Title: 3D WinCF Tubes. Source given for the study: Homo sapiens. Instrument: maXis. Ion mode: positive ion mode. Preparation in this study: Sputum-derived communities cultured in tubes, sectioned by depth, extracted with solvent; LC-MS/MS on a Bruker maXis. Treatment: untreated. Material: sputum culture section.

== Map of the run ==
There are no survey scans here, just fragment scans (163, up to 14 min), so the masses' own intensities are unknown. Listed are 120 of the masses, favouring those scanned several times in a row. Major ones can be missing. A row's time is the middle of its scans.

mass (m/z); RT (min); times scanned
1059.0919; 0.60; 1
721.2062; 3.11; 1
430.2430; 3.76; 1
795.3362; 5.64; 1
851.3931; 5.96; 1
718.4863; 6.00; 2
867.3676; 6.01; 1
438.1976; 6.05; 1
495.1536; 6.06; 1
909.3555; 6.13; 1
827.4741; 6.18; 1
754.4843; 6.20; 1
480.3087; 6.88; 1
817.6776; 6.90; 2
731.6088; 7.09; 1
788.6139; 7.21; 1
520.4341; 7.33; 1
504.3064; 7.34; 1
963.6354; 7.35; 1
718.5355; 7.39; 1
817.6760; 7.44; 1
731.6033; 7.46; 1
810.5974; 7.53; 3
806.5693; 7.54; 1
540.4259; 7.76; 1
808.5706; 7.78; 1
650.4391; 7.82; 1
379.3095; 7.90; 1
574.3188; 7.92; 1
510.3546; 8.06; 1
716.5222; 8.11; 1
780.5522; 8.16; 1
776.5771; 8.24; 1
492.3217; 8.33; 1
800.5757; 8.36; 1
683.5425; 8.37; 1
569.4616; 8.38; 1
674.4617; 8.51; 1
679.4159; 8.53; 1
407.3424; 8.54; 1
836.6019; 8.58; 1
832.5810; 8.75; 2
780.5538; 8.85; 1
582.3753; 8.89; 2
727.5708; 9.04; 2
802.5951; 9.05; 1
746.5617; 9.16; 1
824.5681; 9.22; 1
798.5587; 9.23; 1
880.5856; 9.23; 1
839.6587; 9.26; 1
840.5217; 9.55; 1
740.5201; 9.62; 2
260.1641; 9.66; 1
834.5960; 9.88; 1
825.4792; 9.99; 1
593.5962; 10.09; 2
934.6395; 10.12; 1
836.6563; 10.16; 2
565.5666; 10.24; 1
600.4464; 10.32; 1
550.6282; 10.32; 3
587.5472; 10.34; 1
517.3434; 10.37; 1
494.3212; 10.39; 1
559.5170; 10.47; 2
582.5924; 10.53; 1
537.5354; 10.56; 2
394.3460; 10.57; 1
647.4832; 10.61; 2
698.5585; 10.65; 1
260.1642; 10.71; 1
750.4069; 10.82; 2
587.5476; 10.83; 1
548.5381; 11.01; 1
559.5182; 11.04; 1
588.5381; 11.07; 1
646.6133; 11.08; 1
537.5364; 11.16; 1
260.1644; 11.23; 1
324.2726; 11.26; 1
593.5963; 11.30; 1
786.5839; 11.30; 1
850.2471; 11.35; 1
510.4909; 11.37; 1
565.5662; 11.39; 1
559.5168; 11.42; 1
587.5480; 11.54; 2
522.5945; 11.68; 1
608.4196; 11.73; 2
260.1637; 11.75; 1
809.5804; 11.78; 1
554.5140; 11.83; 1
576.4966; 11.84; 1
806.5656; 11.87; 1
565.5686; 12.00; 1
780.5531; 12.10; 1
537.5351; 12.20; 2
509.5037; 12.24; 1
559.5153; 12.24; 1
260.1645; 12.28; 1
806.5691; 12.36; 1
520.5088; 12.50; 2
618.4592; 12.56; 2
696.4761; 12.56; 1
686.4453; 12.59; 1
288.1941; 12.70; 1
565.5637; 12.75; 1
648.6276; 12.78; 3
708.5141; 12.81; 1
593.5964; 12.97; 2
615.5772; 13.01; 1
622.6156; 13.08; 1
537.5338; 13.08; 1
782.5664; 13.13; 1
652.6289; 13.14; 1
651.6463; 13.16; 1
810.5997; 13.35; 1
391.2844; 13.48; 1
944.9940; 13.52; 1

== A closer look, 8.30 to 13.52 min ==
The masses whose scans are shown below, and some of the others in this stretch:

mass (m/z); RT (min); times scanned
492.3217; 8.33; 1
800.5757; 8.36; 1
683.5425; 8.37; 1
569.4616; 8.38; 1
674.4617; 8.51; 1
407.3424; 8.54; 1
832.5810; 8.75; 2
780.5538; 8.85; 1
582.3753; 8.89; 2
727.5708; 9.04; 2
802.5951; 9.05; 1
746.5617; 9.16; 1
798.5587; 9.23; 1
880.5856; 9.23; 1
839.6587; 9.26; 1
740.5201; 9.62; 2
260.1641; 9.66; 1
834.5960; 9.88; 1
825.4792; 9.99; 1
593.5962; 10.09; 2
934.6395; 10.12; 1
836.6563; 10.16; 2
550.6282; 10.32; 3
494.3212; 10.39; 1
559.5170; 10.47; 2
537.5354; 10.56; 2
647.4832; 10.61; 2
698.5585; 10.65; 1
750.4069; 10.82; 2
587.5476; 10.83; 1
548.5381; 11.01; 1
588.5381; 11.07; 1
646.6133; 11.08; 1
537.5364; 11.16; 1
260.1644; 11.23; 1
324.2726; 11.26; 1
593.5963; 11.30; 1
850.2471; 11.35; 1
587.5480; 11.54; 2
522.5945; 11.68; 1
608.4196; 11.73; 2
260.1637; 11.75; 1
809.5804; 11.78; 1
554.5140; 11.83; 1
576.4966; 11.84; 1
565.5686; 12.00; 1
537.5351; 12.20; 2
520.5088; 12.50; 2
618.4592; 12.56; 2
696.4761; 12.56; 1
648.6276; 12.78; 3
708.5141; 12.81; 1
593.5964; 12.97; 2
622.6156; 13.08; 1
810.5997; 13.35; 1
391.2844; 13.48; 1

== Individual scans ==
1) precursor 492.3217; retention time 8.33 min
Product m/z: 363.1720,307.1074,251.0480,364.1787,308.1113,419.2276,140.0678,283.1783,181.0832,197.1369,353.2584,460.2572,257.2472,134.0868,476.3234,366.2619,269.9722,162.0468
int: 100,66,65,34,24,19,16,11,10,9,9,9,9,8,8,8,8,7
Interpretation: Ion formula probably C30H42N3O3+.
Assigned peaks:
m/z 363.1720 C22H23N2O3+
m/z 353.2584 C23H33N2O+
m/z 307.1074 C18H15N2O3+
m/z 283.1783 C18H23N2O+
m/z 257.2472 C16H33O2+

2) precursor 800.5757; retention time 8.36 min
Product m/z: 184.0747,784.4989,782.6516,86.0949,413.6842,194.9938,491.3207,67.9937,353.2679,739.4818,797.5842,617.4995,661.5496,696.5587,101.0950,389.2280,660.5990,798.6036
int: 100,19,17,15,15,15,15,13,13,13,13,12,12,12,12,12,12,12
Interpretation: Ion formula probably C44H83NO9P+. A better scan would help confirm this.

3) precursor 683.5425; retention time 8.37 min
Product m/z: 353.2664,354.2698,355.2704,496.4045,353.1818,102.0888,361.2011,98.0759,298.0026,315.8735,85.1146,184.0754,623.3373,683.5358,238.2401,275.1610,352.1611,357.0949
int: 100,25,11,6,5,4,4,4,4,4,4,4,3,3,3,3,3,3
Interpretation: Ion formula C38H76NaO8+; adduct and structure open. A better scan would help confirm this.

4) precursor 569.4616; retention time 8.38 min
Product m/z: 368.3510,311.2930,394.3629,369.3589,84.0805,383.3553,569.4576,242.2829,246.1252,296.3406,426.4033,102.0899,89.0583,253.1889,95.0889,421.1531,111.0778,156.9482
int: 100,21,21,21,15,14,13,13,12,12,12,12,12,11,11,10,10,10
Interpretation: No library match. No confident formula. Fragments with one fitting formula: 89.0583 C4H9O2+, 84.0805 C5H10N+. Possible markers: 84.0805 (lysine or pipecolate immonium).

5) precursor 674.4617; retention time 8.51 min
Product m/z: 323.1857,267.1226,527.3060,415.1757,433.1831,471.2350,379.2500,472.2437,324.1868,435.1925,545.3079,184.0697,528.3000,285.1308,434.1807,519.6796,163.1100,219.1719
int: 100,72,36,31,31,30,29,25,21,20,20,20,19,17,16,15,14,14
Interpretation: Ion formula probably C39H64NO8+.
Assigned peaks:
m/z 545.3079 C31H45O8+
m/z 434.1807 C22H28NO8+
m/z 433.1831 C23H29O8+
m/z 323.1857 C18H27O5+
m/z 285.1308 C14H21O6+
m/z 267.1226 C14H19O5+
m/z 219.1719 C15H23O+
m/z 163.1100 C11H15O+

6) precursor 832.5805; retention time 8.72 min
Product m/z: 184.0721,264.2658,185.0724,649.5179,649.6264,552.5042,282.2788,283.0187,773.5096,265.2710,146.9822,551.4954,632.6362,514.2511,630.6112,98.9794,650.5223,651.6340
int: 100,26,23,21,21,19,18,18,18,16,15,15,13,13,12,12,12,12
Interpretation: Ion formula probably C46H84NNaO8P+. This ion alone may not settle the call.
Assigned peaks:
m/z 773.5096 C43H75NaO8P+ loss of C3H9N
m/z 651.6340 C44H84NaO+
m/z 649.6264 C44H82NaO+
m/z 632.6362 C42H82NO2+
m/z 282.2788 C18H36NO+
m/z 146.9822 C2H5NaO4P+

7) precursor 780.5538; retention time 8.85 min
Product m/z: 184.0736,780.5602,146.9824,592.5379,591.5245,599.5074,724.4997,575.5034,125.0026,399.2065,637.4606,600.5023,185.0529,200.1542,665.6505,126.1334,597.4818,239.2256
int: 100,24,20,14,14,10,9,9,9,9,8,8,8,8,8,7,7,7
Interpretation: Likely formula C44H78NO8P ([M+H]+, ion C44H79NO8P+).
Assigned peaks:
m/z 780.5602 C44H79NO8P+ (precursor)
m/z 575.5034 C37H67O4+
m/z 146.9824 C4H4O4P+

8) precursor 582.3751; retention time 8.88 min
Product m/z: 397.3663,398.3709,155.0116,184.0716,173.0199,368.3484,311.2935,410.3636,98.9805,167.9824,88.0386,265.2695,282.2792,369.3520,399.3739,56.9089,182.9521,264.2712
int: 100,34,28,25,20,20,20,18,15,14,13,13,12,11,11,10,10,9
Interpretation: Likely the lipid LPS 22:0 (C28H56NO9P, [M+H]+).
Assigned peaks:
m/z 410.3636 C25H48NO3+
m/z 397.3663 C25H49O3+
m/z 369.3520 C27H45+
m/z 368.3484 C23H46NO2+
m/z 311.2935 C20H39O2+
m/z 282.2792 C18H36NO+
m/z 173.0199 C3H10O6P+
m/z 88.0386 C3H6NO2+

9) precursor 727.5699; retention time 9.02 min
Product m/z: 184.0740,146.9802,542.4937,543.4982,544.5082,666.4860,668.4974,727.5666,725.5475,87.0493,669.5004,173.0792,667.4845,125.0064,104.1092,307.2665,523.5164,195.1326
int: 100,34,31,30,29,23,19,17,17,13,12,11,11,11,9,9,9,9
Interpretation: Ion formula probably C41H80N2O6P+. A better scan would help confirm this.
Assigned peaks:
m/z 727.5666 C41H80N2O6P+ (precursor)
m/z 668.4974 C38H71NO6P+ loss of C3H9N
m/z 544.5082 C36H66NO2+
m/z 542.4937 C36H64NO2+
m/z 523.5164 C33H67N2O2+

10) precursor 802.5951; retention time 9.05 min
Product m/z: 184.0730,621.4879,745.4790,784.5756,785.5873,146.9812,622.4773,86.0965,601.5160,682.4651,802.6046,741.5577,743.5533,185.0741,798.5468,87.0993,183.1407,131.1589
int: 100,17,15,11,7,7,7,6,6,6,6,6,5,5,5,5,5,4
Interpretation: A weak lead: PC 36:2;O, C44H84NO9P, [M+H]+.
Assigned peaks:
m/z 784.5756 C44H83NO8P+ loss of H2O
m/z 743.5533 C42H80O8P+ loss of C2H5NO
m/z 622.4773 C33H69NO7P+
m/z 601.5160 C39H69O4+
m/z 86.0965 C5H12N+

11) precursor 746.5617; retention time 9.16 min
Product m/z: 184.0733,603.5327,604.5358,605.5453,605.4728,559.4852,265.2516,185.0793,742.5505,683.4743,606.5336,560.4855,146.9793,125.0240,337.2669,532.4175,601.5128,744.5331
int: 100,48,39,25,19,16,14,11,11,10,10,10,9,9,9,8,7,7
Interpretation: Ion formula probably C41H81NO8P+. A better scan would help confirm this.
Assigned peaks:
m/z 605.5453 C39H73O4+
m/z 604.5358 C35H75NO4P+
m/z 603.5327 C39H71O4+
m/z 559.4852 C33H68O4P+
m/z 265.2516 C18H33O+
m/z 125.0240 C6H5O3+

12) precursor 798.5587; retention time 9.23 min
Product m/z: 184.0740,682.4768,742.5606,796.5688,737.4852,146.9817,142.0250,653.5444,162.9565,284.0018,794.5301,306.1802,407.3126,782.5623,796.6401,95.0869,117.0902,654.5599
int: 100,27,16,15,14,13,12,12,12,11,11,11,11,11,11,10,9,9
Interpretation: Ion formula probably C44H81NO9P+. A better scan would help confirm this.
Assigned peaks:
m/z 682.4768 C38H69NO7P+
m/z 407.3126 C25H43O4+
m/z 306.1802 C14H29NO4P+
m/z 142.0250 C2H9NO4P+
m/z 117.0902 C6H13O2+

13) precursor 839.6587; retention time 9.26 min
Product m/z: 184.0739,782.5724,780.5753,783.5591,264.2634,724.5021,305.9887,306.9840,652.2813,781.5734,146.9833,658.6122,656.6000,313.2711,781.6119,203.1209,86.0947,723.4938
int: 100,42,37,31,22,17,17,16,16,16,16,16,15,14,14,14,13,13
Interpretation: Ion formula probably C48H92N2O7P+. A better scan would help confirm this.

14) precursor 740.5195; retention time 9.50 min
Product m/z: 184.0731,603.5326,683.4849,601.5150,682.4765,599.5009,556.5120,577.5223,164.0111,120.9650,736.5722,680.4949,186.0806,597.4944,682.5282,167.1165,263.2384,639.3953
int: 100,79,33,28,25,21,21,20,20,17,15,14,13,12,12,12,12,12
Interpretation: Ion formula probably C41H75NO8P+.
Assigned peaks:
m/z 682.4765 C38H69NO7P+ loss of C3H6O
m/z 680.4949 C39H71NO6P+ loss of C2H4O2
m/z 639.3953 C35H60O8P+
m/z 603.5326 C39H71O4+
m/z 601.5150 C39H69O4+
m/z 599.5009 C39H67O4+

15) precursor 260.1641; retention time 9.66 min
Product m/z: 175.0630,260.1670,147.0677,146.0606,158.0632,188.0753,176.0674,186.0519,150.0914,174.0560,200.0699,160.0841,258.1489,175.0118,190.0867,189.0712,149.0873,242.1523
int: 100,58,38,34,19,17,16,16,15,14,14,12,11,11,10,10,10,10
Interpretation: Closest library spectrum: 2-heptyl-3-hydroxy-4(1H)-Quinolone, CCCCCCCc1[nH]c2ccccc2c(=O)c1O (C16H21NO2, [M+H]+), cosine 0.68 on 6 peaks; too weak to name it. Candidate ion formulas, none certain: C16H22NO2+, score 0.88. Top candidate: [M+H]+ of C16H21NO2. If C16H22NO2+: assigned ions: 242.1523 C16H20NO+, 190.0867 C11H12NO2+, 150.0914 C9H12NO+, 146.0606 C9H8NO+.

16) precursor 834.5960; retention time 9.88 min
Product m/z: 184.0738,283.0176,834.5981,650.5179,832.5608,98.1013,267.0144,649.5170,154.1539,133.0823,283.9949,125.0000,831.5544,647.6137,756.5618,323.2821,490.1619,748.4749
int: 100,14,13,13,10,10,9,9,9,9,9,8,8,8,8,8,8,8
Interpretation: Level 3: PC 40:6 | C48H84NO8P | [M+H]+. Only the total of carbons and double bonds is known.
Assigned peaks:
m/z 834.5981 C48H85NO8P+ (precursor)
m/z 756.5618 C46H79NO5P+ loss of C2H6O3
m/z 647.6137 C46H79O+
m/z 283.9949 C10H7NO7P+
m/z 125.0000 C2H6O4P+

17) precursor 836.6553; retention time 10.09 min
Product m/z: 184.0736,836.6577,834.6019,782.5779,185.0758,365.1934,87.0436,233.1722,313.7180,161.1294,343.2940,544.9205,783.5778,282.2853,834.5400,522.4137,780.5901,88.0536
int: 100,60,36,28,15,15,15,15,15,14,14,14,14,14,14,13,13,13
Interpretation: Formula only (level 4): ion C49H91NO7P+; adduct uncertain.
Assigned peaks:
m/z 836.6577 C49H91NO7P+ (precursor)
m/z 780.5901 C45H83NO7P+ loss of C4H8
m/z 233.1722 C12H25O4+
m/z 87.0436 C4H7O2+

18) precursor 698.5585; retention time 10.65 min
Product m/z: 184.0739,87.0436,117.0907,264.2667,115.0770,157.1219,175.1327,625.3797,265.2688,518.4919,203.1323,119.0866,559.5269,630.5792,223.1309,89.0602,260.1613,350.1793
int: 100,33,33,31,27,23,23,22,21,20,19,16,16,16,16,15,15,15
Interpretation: [M+H]+ of HexCer 18:1;O2/16:1, C40H75NO8 (rule-based lipid annotation).
Assigned peaks:
m/z 559.5269 C34H71O5+
m/z 518.4919 C34H64NO2+
m/z 350.1793 C15H28NO8+
m/z 264.2667 C18H34N+
m/z 223.1309 C13H19O3+
m/z 175.1327 C9H19O3+
m/z 157.1219 C9H17O2+
m/z 117.0907 C6H13O2+
m/z 87.0436 C4H7O2+

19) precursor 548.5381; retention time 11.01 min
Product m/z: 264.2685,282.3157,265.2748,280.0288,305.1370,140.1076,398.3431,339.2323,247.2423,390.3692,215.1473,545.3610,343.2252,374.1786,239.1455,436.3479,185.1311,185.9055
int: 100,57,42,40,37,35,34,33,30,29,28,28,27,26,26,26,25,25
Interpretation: ceramide; Cer 18:1;O2/18:0; C36H71NO3; [M+H-H2O]+.
Assigned peaks:
m/z 390.3692 C26H48NO+
m/z 282.3157 C19H40N+
m/z 264.2685 C18H34N+
m/z 247.2423 C18H31+
m/z 185.1311 C14H17+
m/z 140.1076 C8H14NO+

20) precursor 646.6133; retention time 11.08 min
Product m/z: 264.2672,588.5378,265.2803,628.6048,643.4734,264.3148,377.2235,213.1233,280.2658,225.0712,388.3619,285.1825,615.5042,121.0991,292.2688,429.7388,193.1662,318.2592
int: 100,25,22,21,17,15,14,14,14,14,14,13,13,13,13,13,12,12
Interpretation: Level 3: Cer 18:1;O2/24:2 | C42H79NO3 | [M+H]+.
Assigned peaks:
m/z 628.6048 C42H78NO2+ loss of H2O
m/z 588.5378 C38H70NO3+ loss of C4H10
m/z 264.2672 C18H34N+

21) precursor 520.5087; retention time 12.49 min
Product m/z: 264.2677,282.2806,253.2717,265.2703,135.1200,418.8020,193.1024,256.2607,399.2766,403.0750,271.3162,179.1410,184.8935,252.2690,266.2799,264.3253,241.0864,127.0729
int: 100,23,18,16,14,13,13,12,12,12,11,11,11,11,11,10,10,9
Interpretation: [M+H-H2O]+ of Cer 18:1;O2/16:0, C34H67NO3 (rule-based lipid annotation).
Assigned peaks:
m/z 282.2806 C18H36NO+
m/z 264.2677 C18H34N+
m/z 256.2607 C16H34NO+
m/z 252.2690 C17H34N+
m/z 179.1410 C12H19O+

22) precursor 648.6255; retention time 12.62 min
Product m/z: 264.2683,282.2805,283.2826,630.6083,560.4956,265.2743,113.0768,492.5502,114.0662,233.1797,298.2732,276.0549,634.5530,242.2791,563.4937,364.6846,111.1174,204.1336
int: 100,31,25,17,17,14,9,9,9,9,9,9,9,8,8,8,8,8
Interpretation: ceramide; Cer 18:1;O2/24:1; C42H81NO3; [M+H]+.
Assigned peaks:
m/z 492.5502 C34H70N+
m/z 298.2732 C18H36NO2+
m/z 282.2805 C18H36NO+
m/z 264.2683 C18H34N+
m/z 111.1174 C8H15+

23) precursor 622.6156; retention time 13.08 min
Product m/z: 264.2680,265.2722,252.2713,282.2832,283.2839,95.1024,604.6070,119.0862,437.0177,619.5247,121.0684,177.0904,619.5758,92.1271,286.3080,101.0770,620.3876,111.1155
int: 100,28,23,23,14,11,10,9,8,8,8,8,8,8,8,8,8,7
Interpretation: Likely the lipid Cer 40:1;O2 (C40H79NO3, [M+H]+).
Assigned peaks:
m/z 286.3080 C18H40NO+
m/z 264.2680 C18H34N+
m/z 119.0862 C9H11+
m/z 111.1155 C8H15+

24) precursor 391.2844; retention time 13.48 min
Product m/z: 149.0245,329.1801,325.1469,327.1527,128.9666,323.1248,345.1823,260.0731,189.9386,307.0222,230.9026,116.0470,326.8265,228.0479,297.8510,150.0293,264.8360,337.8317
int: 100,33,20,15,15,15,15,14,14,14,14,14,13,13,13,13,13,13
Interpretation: Ion formula probably C24H39O4+. Much of the strong signal is not assigned to this ion.

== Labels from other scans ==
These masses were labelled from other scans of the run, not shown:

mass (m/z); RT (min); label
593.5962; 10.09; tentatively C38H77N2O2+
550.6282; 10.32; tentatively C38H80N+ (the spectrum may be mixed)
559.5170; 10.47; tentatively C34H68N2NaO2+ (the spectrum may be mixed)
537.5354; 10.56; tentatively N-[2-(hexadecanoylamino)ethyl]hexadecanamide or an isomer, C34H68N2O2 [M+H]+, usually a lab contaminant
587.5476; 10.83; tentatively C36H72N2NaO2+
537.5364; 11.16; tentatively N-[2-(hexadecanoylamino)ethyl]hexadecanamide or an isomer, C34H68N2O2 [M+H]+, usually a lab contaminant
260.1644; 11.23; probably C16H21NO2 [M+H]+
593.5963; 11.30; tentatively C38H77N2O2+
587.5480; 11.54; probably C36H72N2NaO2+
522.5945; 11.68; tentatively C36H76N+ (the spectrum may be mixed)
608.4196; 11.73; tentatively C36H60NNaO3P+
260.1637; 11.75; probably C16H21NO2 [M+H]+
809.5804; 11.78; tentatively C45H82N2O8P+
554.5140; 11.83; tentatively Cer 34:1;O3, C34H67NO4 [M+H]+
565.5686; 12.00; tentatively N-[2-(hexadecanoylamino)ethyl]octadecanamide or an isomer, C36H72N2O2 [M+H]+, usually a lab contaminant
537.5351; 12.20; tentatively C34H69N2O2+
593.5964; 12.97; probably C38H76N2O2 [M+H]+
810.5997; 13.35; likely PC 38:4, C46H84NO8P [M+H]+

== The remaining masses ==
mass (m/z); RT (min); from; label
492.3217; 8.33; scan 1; tentatively C30H42N3O3+
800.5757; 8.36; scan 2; tentatively C44H83NO9P+
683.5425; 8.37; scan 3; probably C38H76NaO8+
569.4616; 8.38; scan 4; unlabelled
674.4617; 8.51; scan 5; tentatively C39H64NO8+
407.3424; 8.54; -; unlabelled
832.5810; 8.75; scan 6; tentatively C46H84NNaO8P+
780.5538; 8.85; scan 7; probably C44H78NO8P [M+H]+
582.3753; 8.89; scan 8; likely LPS 22:0, C28H56NO9P [M+H]+
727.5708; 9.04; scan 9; tentatively C41H80N2O6P+
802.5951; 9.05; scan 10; tentatively PC 36:2;O, C44H84NO9P [M+H]+
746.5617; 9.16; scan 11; tentatively C41H81NO8P+
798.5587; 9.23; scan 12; tentatively C44H81NO9P+
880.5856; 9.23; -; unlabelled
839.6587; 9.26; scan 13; tentatively C48H92N2O7P+
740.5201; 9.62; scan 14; tentatively C41H75NO8P+
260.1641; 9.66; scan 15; unlabelled
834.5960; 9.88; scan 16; PC 40:6, C48H84NO8P [M+H]+
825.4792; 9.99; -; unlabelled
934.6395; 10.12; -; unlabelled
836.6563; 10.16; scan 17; C49H91NO7P+
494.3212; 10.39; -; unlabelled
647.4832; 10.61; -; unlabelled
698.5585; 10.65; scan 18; HexCer 18:1;O2/16:1, C40H75NO8 [M+H]+
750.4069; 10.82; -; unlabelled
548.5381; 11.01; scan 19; Cer 18:1;O2/18:0, C36H71NO3 [M+H-H2O]+
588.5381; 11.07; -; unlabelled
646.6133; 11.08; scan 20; Cer 18:1;O2/24:2, C42H79NO3 [M+H]+
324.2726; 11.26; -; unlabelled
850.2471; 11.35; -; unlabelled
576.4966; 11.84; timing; probably [M+Na]+ of the molecule that gives 554.5140 (tentatively Cer 34:1;O3)
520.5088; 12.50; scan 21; Cer 18:1;O2/16:0, C34H67NO3 [M+H-H2O]+
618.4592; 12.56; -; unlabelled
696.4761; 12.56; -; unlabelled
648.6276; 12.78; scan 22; Cer 18:1;O2/24:1, C42H81NO3 [M+H]+
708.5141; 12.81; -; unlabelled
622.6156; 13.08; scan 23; likely Cer 40:1;O2, C40H79NO3 [M+H]+
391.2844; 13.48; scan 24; tentatively C24H39O4+ (the spectrum may be mixed)

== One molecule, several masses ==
- At 11.83 min, 2 masses probably come from one molecule, tentatively Cer 34:1;O3 (C34H67NO4): 554.5140 [M+H]+ and 576.4966 [M+Na]+.